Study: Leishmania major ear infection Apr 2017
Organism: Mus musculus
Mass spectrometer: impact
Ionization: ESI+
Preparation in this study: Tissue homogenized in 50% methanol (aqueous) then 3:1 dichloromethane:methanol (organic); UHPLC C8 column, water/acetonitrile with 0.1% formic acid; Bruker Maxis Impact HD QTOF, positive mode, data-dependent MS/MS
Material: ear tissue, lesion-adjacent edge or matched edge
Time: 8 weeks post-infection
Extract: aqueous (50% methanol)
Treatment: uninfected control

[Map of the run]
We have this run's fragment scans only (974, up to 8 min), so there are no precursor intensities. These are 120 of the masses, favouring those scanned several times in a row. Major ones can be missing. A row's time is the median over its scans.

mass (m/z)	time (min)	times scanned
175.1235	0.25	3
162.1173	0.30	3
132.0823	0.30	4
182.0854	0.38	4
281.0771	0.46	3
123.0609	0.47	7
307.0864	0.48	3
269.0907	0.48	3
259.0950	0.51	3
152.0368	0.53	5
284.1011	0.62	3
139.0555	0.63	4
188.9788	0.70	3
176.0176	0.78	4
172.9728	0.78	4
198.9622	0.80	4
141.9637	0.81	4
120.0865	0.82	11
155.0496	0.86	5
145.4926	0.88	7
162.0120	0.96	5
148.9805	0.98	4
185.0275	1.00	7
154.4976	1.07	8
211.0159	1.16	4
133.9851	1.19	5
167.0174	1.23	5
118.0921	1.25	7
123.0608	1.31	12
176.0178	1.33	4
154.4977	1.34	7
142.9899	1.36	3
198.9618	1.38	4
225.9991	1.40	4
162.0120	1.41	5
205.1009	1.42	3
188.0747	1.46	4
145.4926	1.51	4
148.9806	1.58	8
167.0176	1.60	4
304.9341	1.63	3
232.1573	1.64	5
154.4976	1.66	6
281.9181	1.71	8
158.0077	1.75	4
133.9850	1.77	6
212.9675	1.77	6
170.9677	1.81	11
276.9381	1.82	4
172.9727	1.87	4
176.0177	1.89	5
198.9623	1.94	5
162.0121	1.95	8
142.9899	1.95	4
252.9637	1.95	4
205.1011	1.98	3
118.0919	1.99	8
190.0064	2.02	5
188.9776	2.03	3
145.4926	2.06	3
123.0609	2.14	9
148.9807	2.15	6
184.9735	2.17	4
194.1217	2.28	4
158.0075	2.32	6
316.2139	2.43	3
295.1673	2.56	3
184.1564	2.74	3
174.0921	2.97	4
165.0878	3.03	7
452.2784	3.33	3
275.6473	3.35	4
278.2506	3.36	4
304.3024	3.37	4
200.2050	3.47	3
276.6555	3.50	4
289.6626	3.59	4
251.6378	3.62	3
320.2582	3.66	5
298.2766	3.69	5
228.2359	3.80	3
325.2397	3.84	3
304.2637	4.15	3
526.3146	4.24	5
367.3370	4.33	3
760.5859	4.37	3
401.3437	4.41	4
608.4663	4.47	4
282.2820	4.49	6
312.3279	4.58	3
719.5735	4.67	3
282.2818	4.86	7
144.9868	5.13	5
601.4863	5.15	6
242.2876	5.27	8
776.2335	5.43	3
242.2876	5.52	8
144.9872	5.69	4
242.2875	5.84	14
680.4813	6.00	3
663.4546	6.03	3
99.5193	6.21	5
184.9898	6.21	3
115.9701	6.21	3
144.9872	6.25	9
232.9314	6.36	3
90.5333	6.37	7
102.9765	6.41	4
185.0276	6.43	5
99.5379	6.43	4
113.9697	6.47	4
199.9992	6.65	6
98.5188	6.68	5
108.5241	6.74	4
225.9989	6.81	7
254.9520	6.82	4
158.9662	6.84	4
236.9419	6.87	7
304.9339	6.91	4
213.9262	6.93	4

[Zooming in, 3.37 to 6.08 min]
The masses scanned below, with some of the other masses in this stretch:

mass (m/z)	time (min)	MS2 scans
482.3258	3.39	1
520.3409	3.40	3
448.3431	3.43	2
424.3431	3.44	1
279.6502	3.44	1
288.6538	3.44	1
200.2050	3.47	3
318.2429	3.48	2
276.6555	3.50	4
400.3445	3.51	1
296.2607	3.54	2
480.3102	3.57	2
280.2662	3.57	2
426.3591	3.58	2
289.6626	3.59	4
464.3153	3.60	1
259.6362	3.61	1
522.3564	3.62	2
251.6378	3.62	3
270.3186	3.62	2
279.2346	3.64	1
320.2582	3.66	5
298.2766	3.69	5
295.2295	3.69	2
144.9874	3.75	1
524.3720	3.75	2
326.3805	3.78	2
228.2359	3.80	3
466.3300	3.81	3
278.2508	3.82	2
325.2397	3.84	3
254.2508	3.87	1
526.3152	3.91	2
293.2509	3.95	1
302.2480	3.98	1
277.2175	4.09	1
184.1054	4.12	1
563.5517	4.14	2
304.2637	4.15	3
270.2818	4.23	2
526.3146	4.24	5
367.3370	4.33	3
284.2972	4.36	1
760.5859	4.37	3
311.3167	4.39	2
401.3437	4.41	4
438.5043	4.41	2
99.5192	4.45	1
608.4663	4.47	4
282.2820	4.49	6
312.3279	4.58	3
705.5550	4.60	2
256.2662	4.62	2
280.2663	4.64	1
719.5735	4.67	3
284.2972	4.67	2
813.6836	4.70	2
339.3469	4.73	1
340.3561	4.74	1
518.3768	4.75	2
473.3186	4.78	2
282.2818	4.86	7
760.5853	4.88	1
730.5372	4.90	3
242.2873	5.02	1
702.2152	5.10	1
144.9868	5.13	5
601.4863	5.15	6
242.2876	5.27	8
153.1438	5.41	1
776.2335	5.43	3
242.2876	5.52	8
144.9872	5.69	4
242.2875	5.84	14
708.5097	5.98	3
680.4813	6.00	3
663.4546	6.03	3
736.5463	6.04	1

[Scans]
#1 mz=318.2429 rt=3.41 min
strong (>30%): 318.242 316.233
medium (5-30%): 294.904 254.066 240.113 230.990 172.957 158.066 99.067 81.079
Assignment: Ion formula probably C20H32NO2+. Much of the strong signal is not assigned to this ion.

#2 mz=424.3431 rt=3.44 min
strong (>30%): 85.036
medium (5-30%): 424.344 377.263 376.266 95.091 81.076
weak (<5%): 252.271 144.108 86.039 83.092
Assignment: Composition C25H46NO4+; not identified further. This scan alone may not settle the call.

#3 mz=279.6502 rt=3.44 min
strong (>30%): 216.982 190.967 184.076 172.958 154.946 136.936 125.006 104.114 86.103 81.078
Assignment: No annotation.

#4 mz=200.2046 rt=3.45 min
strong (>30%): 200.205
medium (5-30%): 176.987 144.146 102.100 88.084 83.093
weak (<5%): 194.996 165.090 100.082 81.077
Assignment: Unknown.

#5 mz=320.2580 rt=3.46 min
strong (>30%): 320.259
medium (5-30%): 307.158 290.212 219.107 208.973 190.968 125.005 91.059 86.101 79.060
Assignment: Ion formula probably C20H34NO2+.

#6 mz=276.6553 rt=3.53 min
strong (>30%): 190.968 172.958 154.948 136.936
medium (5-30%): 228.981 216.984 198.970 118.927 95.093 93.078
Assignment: Likely inorganic or metal-containing ion. This scan alone may not settle the call.

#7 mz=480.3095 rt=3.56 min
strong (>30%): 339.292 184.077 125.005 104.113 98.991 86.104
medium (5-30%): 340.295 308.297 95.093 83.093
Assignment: Composition C23H47NO7P+; not identified further. Much of the strong signal is not assigned to this ion.

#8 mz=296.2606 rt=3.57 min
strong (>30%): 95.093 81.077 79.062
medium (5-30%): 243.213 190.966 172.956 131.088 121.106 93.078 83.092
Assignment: Ion formula probably C18H34NO2+. Much of the strong signal is not assigned to this ion.

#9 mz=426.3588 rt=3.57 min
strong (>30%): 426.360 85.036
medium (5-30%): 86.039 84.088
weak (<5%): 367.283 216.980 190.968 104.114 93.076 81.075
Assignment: Composition C25H48NO4+; not identified further.

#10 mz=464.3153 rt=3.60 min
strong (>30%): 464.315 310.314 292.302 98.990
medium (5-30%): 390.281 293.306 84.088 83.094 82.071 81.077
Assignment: Probably LPE O-18:2, C23H46NO6P, as [M+H]+.
Peak formulas, by exact mass: 292.302 C20H38N+; 310.314 C20H40NO+; 390.281 C20H41NO4P+; 464.315 C23H47NO6P+ precursor

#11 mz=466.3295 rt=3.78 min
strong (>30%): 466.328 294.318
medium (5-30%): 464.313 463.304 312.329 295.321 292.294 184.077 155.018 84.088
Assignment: Composition C23H49NO6P+; not identified further. Class: Glycerophospholipids.
Peak formulas, by exact mass: 294.318 C20H40N+; 312.329 C20H42NO+; 466.328 C23H49NO6P+ precursor

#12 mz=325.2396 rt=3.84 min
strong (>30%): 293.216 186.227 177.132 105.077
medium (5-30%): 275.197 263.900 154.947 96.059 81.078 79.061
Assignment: Precursor loses CH4O to 293.216.

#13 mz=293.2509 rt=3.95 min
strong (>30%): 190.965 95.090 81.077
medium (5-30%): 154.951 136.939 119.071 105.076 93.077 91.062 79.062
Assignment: Unassigned.

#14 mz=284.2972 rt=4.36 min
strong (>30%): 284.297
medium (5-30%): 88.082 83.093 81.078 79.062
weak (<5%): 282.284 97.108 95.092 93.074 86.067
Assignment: Unknown.

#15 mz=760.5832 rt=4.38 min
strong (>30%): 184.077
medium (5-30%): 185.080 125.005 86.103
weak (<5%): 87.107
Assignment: Likely formula C42H82NO8P ([M+H]+, ion C42H83NO8P+).
Peak formulas, by exact mass: 184.077 C12H10NO+

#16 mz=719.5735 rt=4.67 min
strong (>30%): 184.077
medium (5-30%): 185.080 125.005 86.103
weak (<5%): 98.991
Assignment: Likely formula C39H79N2O7P ([M+H]+, ion C39H80N2O7P+).
Peak formulas, by exact mass: 184.077 C12H10NO+

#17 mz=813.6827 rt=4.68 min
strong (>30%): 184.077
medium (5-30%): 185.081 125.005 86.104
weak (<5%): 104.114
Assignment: [M+H]+ of SM 42:2;O2, C47H93N2O6P.
Peak formulas, by exact mass: 184.077 C12H10NO+

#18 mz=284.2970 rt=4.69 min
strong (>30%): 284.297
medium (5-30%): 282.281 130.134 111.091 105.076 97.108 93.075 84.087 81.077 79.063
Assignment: Ion formula probably C18H38NO+. The call may need more than this one scan.

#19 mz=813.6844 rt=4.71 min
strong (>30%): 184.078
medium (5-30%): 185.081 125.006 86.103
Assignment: Probably SM 42:2;O2, C47H93N2O6P, as [M+H]+.
Peak formulas, by exact mass: 184.078 C12H10NO+

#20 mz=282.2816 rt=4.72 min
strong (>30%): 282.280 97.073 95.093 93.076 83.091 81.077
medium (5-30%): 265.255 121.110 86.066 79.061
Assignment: Precursor loses NH3 to 265.255.

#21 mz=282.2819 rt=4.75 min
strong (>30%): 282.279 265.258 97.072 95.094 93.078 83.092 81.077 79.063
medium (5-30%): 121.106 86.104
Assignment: Precursor loses NH3 to 265.258.

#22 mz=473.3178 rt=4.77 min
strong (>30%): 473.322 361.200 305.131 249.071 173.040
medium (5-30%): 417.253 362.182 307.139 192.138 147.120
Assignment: Composition C29H46O3P+; not identified further. This scan alone may not settle the call.

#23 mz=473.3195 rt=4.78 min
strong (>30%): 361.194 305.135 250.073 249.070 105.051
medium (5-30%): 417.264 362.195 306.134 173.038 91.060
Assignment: Composition C29H46O3P+; not identified further. This scan alone may not settle the call.

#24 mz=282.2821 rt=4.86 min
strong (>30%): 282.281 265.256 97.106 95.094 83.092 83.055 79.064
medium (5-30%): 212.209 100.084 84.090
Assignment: Precursor loses NH3 to 265.256.

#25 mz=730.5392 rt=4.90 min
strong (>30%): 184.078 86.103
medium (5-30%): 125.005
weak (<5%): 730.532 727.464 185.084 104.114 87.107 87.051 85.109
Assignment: Likely formula C40H76NO8P ([M+H]+, ion C40H77NO8P+). Class: Glycerophospholipids. This scan alone may not settle the call.
Peak formulas, by exact mass: 184.078 C12H10NO+

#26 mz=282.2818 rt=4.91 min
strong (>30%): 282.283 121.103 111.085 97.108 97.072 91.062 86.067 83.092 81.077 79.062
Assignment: Unknown.

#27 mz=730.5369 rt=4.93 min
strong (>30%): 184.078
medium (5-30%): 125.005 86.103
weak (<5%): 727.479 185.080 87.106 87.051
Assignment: Likely formula C40H76NO8P ([M+H]+, ion C40H77NO8P+). This scan alone may not settle the call.
Peak formulas, by exact mass: 184.078 C12H10NO+

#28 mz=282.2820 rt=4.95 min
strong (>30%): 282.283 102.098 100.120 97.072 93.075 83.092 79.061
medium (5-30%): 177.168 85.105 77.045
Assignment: Not annotated.

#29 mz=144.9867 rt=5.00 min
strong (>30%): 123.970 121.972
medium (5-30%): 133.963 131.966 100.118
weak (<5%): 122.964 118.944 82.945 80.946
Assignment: Likely inorganic or metal-containing ion.

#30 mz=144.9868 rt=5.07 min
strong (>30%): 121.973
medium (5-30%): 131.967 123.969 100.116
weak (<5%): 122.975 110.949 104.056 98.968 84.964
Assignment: Likely inorganic or metal-containing ion.

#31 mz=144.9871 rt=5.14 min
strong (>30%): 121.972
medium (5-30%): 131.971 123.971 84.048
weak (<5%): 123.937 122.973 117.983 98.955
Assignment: Likely inorganic or metal-containing ion.

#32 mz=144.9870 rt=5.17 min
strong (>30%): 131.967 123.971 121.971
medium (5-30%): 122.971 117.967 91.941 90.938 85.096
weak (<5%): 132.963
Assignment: Likely inorganic or metal-containing ion.

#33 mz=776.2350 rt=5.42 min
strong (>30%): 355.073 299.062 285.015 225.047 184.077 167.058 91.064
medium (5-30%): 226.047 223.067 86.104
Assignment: Likely siloxane background ion.

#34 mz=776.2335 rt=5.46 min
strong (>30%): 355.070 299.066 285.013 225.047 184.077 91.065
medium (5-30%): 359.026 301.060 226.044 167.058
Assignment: Likely siloxane background ion.

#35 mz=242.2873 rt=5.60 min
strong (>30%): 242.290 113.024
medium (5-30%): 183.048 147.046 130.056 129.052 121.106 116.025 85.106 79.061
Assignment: Unknown.

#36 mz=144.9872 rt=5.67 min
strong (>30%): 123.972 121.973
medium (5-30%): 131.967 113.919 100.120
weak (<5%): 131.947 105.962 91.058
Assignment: Likely inorganic or metal-containing ion.

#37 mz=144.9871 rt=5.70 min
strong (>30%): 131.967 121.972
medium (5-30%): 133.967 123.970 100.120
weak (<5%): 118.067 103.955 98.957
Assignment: Likely inorganic or metal-containing ion.

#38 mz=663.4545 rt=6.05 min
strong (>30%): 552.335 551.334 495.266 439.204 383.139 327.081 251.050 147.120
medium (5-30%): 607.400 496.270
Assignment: Tentative: Tris(2,4-di-tert-butylphenyl)phosphate (C42H63O4P, [M+H]+), CC(C)(C)c1ccc(OP(=O)(Oc2ccc(C(C)(C)C)cc2C(C)(C)C)Oc2ccc(C(C)(C)C)cc2C(C)(C)C)c(C(C)(C)C)c1, or a close isomer.
Peak formulas, by exact mass: 383.139 C22H24O4P+; 439.204 C26H32O4P+; 495.266 C30H40O4P+; 551.334 C34H48O4P+

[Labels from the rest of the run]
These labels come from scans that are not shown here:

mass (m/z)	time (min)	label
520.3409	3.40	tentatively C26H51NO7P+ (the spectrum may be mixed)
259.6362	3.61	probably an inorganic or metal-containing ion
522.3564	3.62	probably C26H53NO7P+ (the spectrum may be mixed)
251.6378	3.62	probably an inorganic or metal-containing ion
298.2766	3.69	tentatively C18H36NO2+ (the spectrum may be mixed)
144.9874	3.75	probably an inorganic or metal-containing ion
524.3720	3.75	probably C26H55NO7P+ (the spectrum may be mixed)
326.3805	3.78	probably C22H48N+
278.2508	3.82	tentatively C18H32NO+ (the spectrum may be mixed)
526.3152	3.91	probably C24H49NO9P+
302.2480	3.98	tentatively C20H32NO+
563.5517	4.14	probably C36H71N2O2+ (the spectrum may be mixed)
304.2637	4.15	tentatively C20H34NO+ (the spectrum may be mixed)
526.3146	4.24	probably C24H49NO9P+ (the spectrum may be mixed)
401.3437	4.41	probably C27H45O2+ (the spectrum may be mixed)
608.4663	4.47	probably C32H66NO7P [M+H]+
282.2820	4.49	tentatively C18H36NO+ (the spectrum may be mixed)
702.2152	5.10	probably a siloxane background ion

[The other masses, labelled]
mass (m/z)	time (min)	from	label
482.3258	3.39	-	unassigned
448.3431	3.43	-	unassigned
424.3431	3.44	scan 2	probably C25H46NO4+
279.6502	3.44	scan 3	unassigned
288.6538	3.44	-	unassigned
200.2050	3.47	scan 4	unassigned
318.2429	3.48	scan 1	tentatively C20H32NO2+ (the spectrum may be mixed)
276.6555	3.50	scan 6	probably an inorganic or metal-containing ion
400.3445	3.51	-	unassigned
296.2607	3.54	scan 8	tentatively C18H34NO2+ (the spectrum may be mixed)
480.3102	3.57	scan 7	probably C23H47NO7P+ (the spectrum may be mixed)
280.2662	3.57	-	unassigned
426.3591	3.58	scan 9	probably C25H48NO4+
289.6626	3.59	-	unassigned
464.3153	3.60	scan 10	likely LPE O-18:2, C23H46NO6P [M+H]+
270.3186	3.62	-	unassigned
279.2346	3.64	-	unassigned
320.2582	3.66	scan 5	tentatively C20H34NO2+
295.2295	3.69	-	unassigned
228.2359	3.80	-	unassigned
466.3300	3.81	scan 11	C23H49NO6P+
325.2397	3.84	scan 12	unassigned
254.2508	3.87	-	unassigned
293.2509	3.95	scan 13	unassigned
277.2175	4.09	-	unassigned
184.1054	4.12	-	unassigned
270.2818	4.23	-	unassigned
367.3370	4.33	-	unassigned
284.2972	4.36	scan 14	unassigned
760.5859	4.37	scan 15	probably C42H82NO8P [M+H]+
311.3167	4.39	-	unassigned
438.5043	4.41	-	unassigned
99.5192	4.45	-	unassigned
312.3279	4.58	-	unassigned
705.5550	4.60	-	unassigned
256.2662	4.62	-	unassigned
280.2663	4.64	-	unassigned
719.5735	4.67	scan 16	probably C39H79N2O7P [M+H]+
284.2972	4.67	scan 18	tentatively C18H38NO+
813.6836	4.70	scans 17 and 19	SM 42:2;O2, C47H93N2O6P [M+H]+
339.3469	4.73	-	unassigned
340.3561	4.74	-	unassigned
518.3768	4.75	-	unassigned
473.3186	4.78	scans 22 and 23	probably C29H46O3P+
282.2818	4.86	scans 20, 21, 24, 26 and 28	unassigned
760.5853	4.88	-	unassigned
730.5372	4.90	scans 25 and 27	probably C40H76NO8P [M+H]+
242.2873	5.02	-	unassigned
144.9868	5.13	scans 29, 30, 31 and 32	probably an inorganic or metal-containing ion
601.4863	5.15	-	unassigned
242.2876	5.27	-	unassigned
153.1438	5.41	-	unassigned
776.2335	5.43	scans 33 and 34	probably a siloxane background ion
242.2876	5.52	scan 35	unassigned
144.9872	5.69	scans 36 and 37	probably an inorganic or metal-containing ion
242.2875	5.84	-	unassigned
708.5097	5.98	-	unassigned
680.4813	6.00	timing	probably [M+NH4]+ of the molecule that gives 663.4546 (tentatively Tris(2,4-di-tert-butylphenyl)phosphate or an isomer), usually a lab contaminant
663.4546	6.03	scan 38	tentatively Tris(2,4-di-tert-butylphenyl)phosphate or an isomer, C42H63O4P [M+H]+, usually a lab contaminant
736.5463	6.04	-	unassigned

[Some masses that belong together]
- At 6.03 min, 2 masses probably come from one molecule, tentatively Tris(2,4-di-tert-butylphenyl)phosphate or an isomer (C42H63O4P), usually a lab contaminant: 663.4546 [M+H]+ and 680.4813 [M+NH4]+.